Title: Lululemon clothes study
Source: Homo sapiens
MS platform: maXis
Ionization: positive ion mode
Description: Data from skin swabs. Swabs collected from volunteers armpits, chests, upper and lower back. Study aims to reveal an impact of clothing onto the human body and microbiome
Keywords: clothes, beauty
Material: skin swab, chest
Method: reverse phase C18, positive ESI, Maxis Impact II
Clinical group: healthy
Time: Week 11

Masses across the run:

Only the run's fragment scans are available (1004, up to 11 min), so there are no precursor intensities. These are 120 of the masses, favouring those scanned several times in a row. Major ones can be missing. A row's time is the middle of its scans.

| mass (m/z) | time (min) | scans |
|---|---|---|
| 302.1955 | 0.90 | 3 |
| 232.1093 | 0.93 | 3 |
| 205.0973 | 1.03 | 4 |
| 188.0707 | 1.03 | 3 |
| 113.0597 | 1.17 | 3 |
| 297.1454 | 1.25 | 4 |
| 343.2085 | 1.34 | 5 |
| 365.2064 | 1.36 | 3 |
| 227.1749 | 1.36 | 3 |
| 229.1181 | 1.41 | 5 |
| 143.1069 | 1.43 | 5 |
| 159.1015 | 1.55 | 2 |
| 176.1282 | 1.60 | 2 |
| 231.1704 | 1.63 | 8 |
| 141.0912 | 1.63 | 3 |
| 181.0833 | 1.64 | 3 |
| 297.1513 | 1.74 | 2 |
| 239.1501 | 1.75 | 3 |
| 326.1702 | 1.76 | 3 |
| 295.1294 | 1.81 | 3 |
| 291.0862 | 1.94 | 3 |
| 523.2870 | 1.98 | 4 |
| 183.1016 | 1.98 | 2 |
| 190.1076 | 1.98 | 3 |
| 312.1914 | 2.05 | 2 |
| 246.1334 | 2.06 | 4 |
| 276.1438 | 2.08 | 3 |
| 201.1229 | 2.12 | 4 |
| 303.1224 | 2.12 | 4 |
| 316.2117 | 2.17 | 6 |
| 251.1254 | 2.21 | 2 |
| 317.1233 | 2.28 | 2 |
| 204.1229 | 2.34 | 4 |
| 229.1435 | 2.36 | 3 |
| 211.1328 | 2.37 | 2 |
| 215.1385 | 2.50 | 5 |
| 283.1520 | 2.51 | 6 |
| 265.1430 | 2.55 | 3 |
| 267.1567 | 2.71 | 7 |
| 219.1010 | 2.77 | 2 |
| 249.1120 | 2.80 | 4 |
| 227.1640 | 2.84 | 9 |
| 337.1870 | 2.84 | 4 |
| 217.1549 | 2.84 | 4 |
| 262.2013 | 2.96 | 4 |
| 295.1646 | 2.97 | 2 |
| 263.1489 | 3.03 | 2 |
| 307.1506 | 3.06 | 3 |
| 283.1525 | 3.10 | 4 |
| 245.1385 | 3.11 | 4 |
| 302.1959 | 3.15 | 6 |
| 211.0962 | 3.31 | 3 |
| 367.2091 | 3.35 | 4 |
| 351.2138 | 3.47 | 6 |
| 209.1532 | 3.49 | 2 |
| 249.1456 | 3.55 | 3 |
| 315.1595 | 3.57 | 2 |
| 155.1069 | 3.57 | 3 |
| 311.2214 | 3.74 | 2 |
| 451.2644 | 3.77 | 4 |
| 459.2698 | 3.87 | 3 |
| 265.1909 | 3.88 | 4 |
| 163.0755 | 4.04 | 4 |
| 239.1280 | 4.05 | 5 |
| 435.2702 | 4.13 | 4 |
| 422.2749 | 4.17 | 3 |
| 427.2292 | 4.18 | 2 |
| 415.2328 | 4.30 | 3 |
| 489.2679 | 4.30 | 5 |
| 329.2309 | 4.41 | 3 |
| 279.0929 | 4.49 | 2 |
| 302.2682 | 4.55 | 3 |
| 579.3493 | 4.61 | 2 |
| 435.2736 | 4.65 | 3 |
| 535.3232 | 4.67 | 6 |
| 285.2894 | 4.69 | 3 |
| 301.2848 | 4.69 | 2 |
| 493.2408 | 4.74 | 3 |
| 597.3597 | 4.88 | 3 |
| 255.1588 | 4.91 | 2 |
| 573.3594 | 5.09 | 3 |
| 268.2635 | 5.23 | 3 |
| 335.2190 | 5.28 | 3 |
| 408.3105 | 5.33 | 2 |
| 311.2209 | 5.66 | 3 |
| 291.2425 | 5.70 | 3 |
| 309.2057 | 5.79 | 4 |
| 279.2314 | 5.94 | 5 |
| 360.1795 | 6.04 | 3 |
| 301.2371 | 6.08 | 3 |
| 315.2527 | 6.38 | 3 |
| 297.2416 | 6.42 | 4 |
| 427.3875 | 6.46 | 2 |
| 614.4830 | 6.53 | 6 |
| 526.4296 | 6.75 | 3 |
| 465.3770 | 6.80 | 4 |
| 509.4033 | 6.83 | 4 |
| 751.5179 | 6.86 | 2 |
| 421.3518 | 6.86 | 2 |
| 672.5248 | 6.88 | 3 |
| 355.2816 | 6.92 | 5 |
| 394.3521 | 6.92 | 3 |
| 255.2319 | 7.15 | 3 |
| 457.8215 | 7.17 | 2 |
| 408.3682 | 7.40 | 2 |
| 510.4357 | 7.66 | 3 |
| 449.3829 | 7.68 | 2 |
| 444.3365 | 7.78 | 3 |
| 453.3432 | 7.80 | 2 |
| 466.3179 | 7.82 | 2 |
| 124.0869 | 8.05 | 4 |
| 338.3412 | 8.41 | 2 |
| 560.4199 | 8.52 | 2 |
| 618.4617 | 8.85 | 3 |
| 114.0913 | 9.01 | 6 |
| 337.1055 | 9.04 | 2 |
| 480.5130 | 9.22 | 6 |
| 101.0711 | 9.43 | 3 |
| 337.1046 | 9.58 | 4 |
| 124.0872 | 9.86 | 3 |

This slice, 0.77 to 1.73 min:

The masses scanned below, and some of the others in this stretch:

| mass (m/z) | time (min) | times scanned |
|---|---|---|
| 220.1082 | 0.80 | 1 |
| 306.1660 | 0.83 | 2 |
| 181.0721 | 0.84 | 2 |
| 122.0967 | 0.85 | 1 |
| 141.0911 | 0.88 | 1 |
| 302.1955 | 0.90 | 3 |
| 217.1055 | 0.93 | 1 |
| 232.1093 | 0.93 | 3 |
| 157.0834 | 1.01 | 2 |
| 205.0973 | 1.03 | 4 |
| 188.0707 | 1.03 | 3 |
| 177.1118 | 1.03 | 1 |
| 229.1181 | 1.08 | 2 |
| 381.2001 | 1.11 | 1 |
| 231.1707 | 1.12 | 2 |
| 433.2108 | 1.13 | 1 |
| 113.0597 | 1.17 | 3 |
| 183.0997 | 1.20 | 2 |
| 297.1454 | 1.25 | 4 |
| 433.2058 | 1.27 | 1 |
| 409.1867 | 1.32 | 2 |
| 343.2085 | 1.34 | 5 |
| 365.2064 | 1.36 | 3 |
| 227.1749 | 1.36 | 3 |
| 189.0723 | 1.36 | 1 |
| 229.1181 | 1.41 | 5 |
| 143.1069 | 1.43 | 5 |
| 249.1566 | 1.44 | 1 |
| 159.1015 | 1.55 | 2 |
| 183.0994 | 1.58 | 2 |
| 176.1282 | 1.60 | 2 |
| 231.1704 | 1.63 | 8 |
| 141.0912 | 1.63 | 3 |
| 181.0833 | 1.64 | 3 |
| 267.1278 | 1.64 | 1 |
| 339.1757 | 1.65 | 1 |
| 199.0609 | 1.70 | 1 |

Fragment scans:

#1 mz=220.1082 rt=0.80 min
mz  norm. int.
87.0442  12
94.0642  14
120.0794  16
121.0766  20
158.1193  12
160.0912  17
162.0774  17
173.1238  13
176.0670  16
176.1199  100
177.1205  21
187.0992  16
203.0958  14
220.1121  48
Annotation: Tentative composition C11H14N3O2+. Estimated probability 0.54.
Peak formulas, by exact mass: m/z 87.0442 C4H7O2+; m/z 94.0642 C6H8N+; m/z 120.0794 C8H10N+; m/z 121.0766 C7H9N2+; m/z 176.1199 C10H14N3+

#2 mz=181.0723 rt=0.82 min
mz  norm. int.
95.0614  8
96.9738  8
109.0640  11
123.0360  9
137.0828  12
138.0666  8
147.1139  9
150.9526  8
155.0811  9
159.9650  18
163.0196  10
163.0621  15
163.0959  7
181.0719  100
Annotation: Tentative composition C7H9N4O2+.

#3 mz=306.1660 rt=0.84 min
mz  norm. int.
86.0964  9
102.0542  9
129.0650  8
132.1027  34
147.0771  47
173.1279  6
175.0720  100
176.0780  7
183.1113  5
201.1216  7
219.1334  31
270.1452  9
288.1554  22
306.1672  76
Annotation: Ion C12H24N3O6+, likely [M+H]+ of C12H23N3O6; structure open. Estimated probability 0.97. Likely class: Polypeptides.
Peak formulas, by exact mass: m/z 86.0964 C5H12N+; m/z 102.0542 C4H8NO2+; m/z 129.0650 C5H9N2O2+; m/z 132.1027 C6H14NO2+; m/z 147.0771 C5H11N2O3+; m/z 173.1279 C8H17N2O2+; m/z 175.0720 C6H11N2O4+; m/z 183.1113 C9H15N2O2+; m/z 201.1216 C9H17N2O3+; m/z 219.1334 C9H19N2O4+; m/z 270.1452 C12H20N3O4+; m/z 288.1554 C12H22N3O5+; m/z 306.1672 C12H24N3O6+ precursor

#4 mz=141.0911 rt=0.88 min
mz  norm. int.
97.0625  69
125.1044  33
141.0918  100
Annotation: The ion is C8H13O2+. A better scan would help confirm this.

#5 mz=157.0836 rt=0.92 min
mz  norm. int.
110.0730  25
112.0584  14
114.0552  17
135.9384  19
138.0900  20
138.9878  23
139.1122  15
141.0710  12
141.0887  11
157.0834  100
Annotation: Tentative composition C6H14NaO3+. A better scan would help confirm this.

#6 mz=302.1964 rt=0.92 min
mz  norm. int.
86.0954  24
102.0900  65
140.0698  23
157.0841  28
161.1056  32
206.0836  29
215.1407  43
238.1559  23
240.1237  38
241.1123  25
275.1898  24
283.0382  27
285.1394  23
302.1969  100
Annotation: Low-mass fragments fit 86.0954 C5H12N+. Tentative formulas, best first: C15H28NO5+, score 0.30.

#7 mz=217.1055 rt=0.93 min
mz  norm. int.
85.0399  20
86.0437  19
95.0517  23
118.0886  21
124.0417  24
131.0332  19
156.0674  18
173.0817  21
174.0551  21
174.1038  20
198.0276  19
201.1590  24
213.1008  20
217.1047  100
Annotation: Tentative composition C10H17O5+. A better scan would help confirm this. Some main peaks are unassigned, so the spectrum may be mixed.

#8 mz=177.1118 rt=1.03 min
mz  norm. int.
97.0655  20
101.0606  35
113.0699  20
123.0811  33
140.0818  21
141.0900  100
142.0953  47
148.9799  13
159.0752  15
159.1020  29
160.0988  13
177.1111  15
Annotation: Ion C8H17O4+, likely [M+H]+ of C8H16O4; structure open. Estimated probability 0.90.
Ranked candidates for C8H16O4 [M+H]+: CC(O)C1(O)CCC(O)OC1C (in silico) 8%; 2,3-Dihydropyrenophorolic acid, CC(O)CCC(O)CCC(=O)O 4%; not listed 88%
Peak formulas, by exact mass: m/z 97.0655 C6H9O+; m/z 101.0606 C5H9O2+; m/z 123.0811 C8H11O+; m/z 141.0900 C8H13O2+; m/z 159.1020 C8H15O3+; m/z 177.1111 C8H17O4+ precursor

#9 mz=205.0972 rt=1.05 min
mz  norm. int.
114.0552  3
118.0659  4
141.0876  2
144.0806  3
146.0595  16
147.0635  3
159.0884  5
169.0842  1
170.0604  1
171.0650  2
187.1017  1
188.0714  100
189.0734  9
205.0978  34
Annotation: [M+H]+ of Tryptophan (C11H12N2O2); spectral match. NC(Cc1c[nH]c2ccccc12)C(=O)O The spectrum does not separate it from O=C(O)CNCc1c[nH]c2ccccc12.
Peak formulas, by exact mass: m/z 118.0659 C8H8N+; m/z 144.0806 C10H10N+; m/z 146.0595 C9H8NO+; m/z 170.0604 C11H8NO+; m/z 188.0714 C11H10NO2+; m/z 205.0978 C11H13N2O2+ precursor

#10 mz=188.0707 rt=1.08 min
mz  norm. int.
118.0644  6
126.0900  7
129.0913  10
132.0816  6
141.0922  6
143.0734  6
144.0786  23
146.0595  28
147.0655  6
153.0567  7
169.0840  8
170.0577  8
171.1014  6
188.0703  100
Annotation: Appears at about the same time as scan 9, and together they fit one molecule, C11H12N2O2, as [M+H]+ there and [M+H-NH3]+ here. So this ion is probably C11H10NO2+.

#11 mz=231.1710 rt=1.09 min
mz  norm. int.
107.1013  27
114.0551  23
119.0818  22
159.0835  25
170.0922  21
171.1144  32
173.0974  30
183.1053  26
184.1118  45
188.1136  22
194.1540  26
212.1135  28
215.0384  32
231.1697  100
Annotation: The ion is C11H23N2O3+. A better scan would help confirm this. Some main peaks are unassigned, so the spectrum may be mixed.

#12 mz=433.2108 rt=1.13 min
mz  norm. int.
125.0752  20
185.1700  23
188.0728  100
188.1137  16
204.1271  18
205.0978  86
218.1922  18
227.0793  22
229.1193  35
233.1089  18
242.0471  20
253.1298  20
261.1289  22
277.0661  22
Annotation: Ion C21H29N4O6+, likely [M+H]+ of C21H28N4O6; structure open. A better scan would help confirm this. Estimated probability 0.80.
Peak formulas, by exact mass: m/z 188.0728 C11H10NO2+; m/z 205.0978 C11H13N2O2+; m/z 218.1922 C15H24N+; m/z 229.1193 C10H17N2O4+; m/z 233.1089 C16H13N2+; m/z 242.0471 C13H8NO4+; m/z 253.1298 C11H17N4O3+; m/z 261.1289 C19H17O+

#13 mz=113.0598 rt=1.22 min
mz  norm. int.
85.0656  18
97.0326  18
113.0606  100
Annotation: Ion C6H9O2+, likely [M+H]+ of C6H8O2; structure open. A better scan would help confirm this. Estimated probability 0.74.
Peak formulas, by exact mass: m/z 85.0656 C5H9O+; m/z 113.0606 C6H9O2+ precursor

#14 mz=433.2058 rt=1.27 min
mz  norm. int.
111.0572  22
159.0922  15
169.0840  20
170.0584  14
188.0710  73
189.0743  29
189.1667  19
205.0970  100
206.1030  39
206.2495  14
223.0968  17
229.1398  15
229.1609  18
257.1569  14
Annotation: Ion C21H29N4O6+, likely [M+H]+ of C21H28N4O6; structure open. A better scan would help confirm this. Estimated probability 0.86.
Peak formulas, by exact mass: m/z 111.0572 C5H7N2O+; m/z 159.0922 C10H11N2+; m/z 188.0710 C11H10NO2+; m/z 205.0970 C11H13N2O2+; m/z 229.1609 C16H21O+

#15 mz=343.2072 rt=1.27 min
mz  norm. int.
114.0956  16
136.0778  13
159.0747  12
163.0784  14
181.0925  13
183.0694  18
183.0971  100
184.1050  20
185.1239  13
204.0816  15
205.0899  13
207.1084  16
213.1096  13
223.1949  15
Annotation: The ion is C16H32NaO6+. A better scan would help confirm this. Some main peaks are unassigned, so the spectrum may be mixed.

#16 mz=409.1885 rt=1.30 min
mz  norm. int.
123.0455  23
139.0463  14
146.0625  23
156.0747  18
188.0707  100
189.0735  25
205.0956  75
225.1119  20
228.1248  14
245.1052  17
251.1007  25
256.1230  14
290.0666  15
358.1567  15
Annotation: Tentative composition C22H25N4O4+. A better scan would help confirm this. Estimated probability 0.87.
Peak formulas, by exact mass: m/z 123.0455 C7H7O2+; m/z 188.0707 C11H10NO2+; m/z 228.1248 C11H18NO4+; m/z 251.1007 C12H15N2O4+

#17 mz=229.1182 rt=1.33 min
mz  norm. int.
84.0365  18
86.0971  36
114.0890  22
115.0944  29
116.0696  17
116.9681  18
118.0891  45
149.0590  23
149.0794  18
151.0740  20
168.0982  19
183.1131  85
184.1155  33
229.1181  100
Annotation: The ion is C10H17N2O4+. A better scan would help confirm this.

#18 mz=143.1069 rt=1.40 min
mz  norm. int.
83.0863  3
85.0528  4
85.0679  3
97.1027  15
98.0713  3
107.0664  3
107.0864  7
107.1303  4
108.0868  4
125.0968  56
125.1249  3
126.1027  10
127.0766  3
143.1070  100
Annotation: Ion C8H15O2+, likely [M+H]+ of C8H14O2; structure open. Estimated probability 0.94. Likely class: Lactones.
Ranked candidates for C8H14O2 [M+H]+: CCCC1CCCC(=O)O1 24%; gamma-Octanolactone, CCCCC1CCC(=O)O1 12%; not listed 64%
Peak formulas, by exact mass: m/z 83.0863 C6H11+; m/z 97.1027 C7H13+; m/z 107.0864 C8H11+; m/z 125.0968 C8H13O+; m/z 127.0766 C7H11O2+; m/z 143.1070 C8H15O2+ precursor

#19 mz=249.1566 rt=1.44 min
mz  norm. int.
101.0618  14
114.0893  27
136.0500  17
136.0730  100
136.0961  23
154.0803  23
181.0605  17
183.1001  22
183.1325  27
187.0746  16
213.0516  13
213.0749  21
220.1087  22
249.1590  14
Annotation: The ion is C12H22N2NaO2+. A better scan would help confirm this.

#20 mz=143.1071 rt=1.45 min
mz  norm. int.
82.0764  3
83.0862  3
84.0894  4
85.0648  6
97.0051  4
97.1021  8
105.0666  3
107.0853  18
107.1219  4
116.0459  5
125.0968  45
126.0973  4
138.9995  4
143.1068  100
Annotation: Ion C8H15O2+, likely [M+H]+ of C8H14O2; structure open. Estimated probability 0.94. Likely class: Lactones.
Ranked candidates for C8H14O2 [M+H]+: CCCC1CCCC(=O)O1 24%; gamma-Octanolactone, CCCCC1CCC(=O)O1 12%; not listed 64%
Peak formulas, by exact mass: m/z 83.0862 C6H11+; m/z 85.0648 C5H9O+; m/z 97.1021 C7H13+; m/z 107.0853 C8H11+; m/z 125.0968 C8H13O+; m/z 143.1068 C8H15O2+ precursor

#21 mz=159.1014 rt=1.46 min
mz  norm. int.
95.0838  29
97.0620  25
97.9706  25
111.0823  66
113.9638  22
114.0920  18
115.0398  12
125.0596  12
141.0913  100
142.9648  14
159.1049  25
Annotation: Ion C8H15O3+, likely [M+H]+ of C8H14O3; structure open. Estimated probability 0.94.
Peak formulas, by exact mass: m/z 95.0838 C7H11+; m/z 111.0823 C7H11O+; m/z 115.0398 C5H7O3+; m/z 125.0596 C7H9O2+; m/z 141.0913 C8H13O2+

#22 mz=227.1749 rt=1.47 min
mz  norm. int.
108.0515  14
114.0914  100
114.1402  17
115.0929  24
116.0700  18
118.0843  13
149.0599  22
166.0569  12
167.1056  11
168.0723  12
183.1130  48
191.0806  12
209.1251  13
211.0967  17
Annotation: Tentative composition C12H23N2O2+. Estimated probability 0.54.
Peak formulas, by exact mass: m/z 114.0914 C6H12NO+; m/z 116.0700 C5H10NO2+; m/z 167.1056 C10H15O2+; m/z 183.1130 C9H15N2O2+

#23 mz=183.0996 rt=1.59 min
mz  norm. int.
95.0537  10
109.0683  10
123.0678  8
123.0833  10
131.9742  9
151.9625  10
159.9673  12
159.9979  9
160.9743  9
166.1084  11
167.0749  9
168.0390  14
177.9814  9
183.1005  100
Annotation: Tentative composition C10H15O3+. A better scan would help confirm this.

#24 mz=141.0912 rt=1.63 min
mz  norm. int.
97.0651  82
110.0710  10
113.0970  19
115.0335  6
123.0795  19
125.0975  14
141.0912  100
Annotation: The ion is C8H13O2+. Estimated probability 0.99.
Peak formulas, by exact mass: m/z 97.0651 C6H9O+; m/z 113.0970 C7H13O+; m/z 123.0795 C8H11O+; m/z 141.0912 C8H13O2+ precursor

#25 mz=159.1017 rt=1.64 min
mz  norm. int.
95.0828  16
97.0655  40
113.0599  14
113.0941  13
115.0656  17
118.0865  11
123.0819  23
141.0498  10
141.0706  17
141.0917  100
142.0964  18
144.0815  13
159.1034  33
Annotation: The ion is C8H15O3+. A better scan would help confirm this. Estimated probability 0.96.
Ranked candidates for C8H14O3 [M+H]+: 5-ethyl-5-(hydroxymethyl)-3-methyloxolan-2-one, CCC1(CO)CC(C)C(=O)O1 5%; 3,4,6,7,8,8a-hexahydro-2H-cyclopenta[b][1,4]dioxepin-5a-ol, OC12CCCC1OCCCO2 3%; 2,5-dimethyl-6-oxohexanoic acid, CC(C=O)CCC(C)C(=O)O 3%; not listed 89%
Peak formulas, by exact mass: m/z 97.0655 C6H9O+; m/z 113.0599 C6H9O2+; m/z 123.0819 C8H11O+; m/z 141.0917 C8H13O2+; m/z 159.1034 C8H15O3+ precursor

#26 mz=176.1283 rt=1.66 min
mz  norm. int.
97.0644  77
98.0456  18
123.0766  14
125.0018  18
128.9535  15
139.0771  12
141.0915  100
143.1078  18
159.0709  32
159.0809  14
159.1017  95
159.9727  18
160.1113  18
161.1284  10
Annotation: Elutes with scan 21, and together they fit one molecule, C8H14O3, as [M+H]+ there and [M+NH4]+ here. The ion is then C8H18NO3+.
Peak formulas, by exact mass: m/z 97.0644 C6H9O+; m/z 141.0915 C8H13O2+; m/z 159.1017 C8H15O3+

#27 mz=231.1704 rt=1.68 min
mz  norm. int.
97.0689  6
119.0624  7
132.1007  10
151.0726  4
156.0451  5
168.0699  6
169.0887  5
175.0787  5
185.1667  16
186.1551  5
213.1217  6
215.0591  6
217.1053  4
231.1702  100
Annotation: Tentative composition C11H23N2O3+. A better scan would help confirm this.

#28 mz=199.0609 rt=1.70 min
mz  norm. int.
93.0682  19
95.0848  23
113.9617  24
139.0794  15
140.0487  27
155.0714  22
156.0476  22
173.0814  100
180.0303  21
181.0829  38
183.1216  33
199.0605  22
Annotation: Tentative composition C9H11O5+. A better scan would help confirm this. Some main peaks are unassigned, so the spectrum may be mixed.

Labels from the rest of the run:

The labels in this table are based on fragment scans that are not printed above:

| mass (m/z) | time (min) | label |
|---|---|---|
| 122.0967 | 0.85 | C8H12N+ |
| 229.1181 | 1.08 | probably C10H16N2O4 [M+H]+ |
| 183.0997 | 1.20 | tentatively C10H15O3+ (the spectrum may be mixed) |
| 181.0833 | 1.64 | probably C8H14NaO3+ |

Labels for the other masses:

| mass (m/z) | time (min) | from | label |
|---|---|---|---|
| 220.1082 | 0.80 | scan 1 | tentatively C11H14N3O2+ |
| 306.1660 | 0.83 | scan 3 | probably C12H23N3O6 [M+H]+ |
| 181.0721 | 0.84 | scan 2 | tentatively C7H9N4O2+ |
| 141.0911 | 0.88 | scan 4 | probably C8H13O2+ |
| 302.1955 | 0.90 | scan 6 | unknown |
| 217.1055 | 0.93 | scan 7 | tentatively C10H17O5+ (the spectrum may be mixed) |
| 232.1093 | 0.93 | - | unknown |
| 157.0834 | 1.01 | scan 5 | tentatively C6H14NaO3+ |
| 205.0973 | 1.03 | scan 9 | putatively Tryptophan or an isomer, C11H12N2O2 [M+H]+ |
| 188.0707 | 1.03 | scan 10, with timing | probably [M+H-NH3]+ of the molecule that gives 205.0973 (putatively Tryptophan or an isomer) |
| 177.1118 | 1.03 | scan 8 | probably C8H16O4 [M+H]+ |
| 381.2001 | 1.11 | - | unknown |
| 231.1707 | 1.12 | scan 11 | probably C11H23N2O3+ (the spectrum may be mixed) |
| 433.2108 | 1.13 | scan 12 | probably C21H28N4O6 [M+H]+ |
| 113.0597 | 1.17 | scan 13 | probably C6H8O2 [M+H]+ |
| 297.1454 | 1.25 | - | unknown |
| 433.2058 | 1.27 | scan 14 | probably C21H28N4O6 [M+H]+ |
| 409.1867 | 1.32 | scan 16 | tentatively C22H25N4O4+ |
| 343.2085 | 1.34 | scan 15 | probably C16H32NaO6+ (the spectrum may be mixed) |
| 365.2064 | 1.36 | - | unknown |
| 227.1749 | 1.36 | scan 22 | tentatively C12H23N2O2+ |
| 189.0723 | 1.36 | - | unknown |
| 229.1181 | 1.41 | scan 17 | probably C10H17N2O4+ |
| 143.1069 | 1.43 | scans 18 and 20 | probably C8H14O2 [M+H]+ |
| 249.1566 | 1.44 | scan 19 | probably C12H22N2NaO2+ |
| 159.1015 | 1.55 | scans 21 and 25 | probably C8H14O3 [M+H]+ |
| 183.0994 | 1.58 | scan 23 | tentatively C10H15O3+ |
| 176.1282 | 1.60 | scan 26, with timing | probably [M+NH4]+ of the molecule that gives 159.1015 (C8H14O3) |
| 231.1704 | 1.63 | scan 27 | tentatively C11H23N2O3+ |
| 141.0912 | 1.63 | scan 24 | C8H13O2+ |
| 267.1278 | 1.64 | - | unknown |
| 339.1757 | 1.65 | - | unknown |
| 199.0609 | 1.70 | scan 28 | tentatively C9H11O5+ (the spectrum may be mixed) |

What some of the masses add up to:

- At 1.03 min, 2 masses probably come from one molecule, putatively Tryptophan or an isomer (C11H12N2O2): 205.0973 [M+H]+ and 188.0707 [M+H-NH3]+.
- At 1.55 min, 2 masses probably come from one molecule, C8H14O3: 159.1015 [M+H]+ and 176.1282 [M+NH4]+.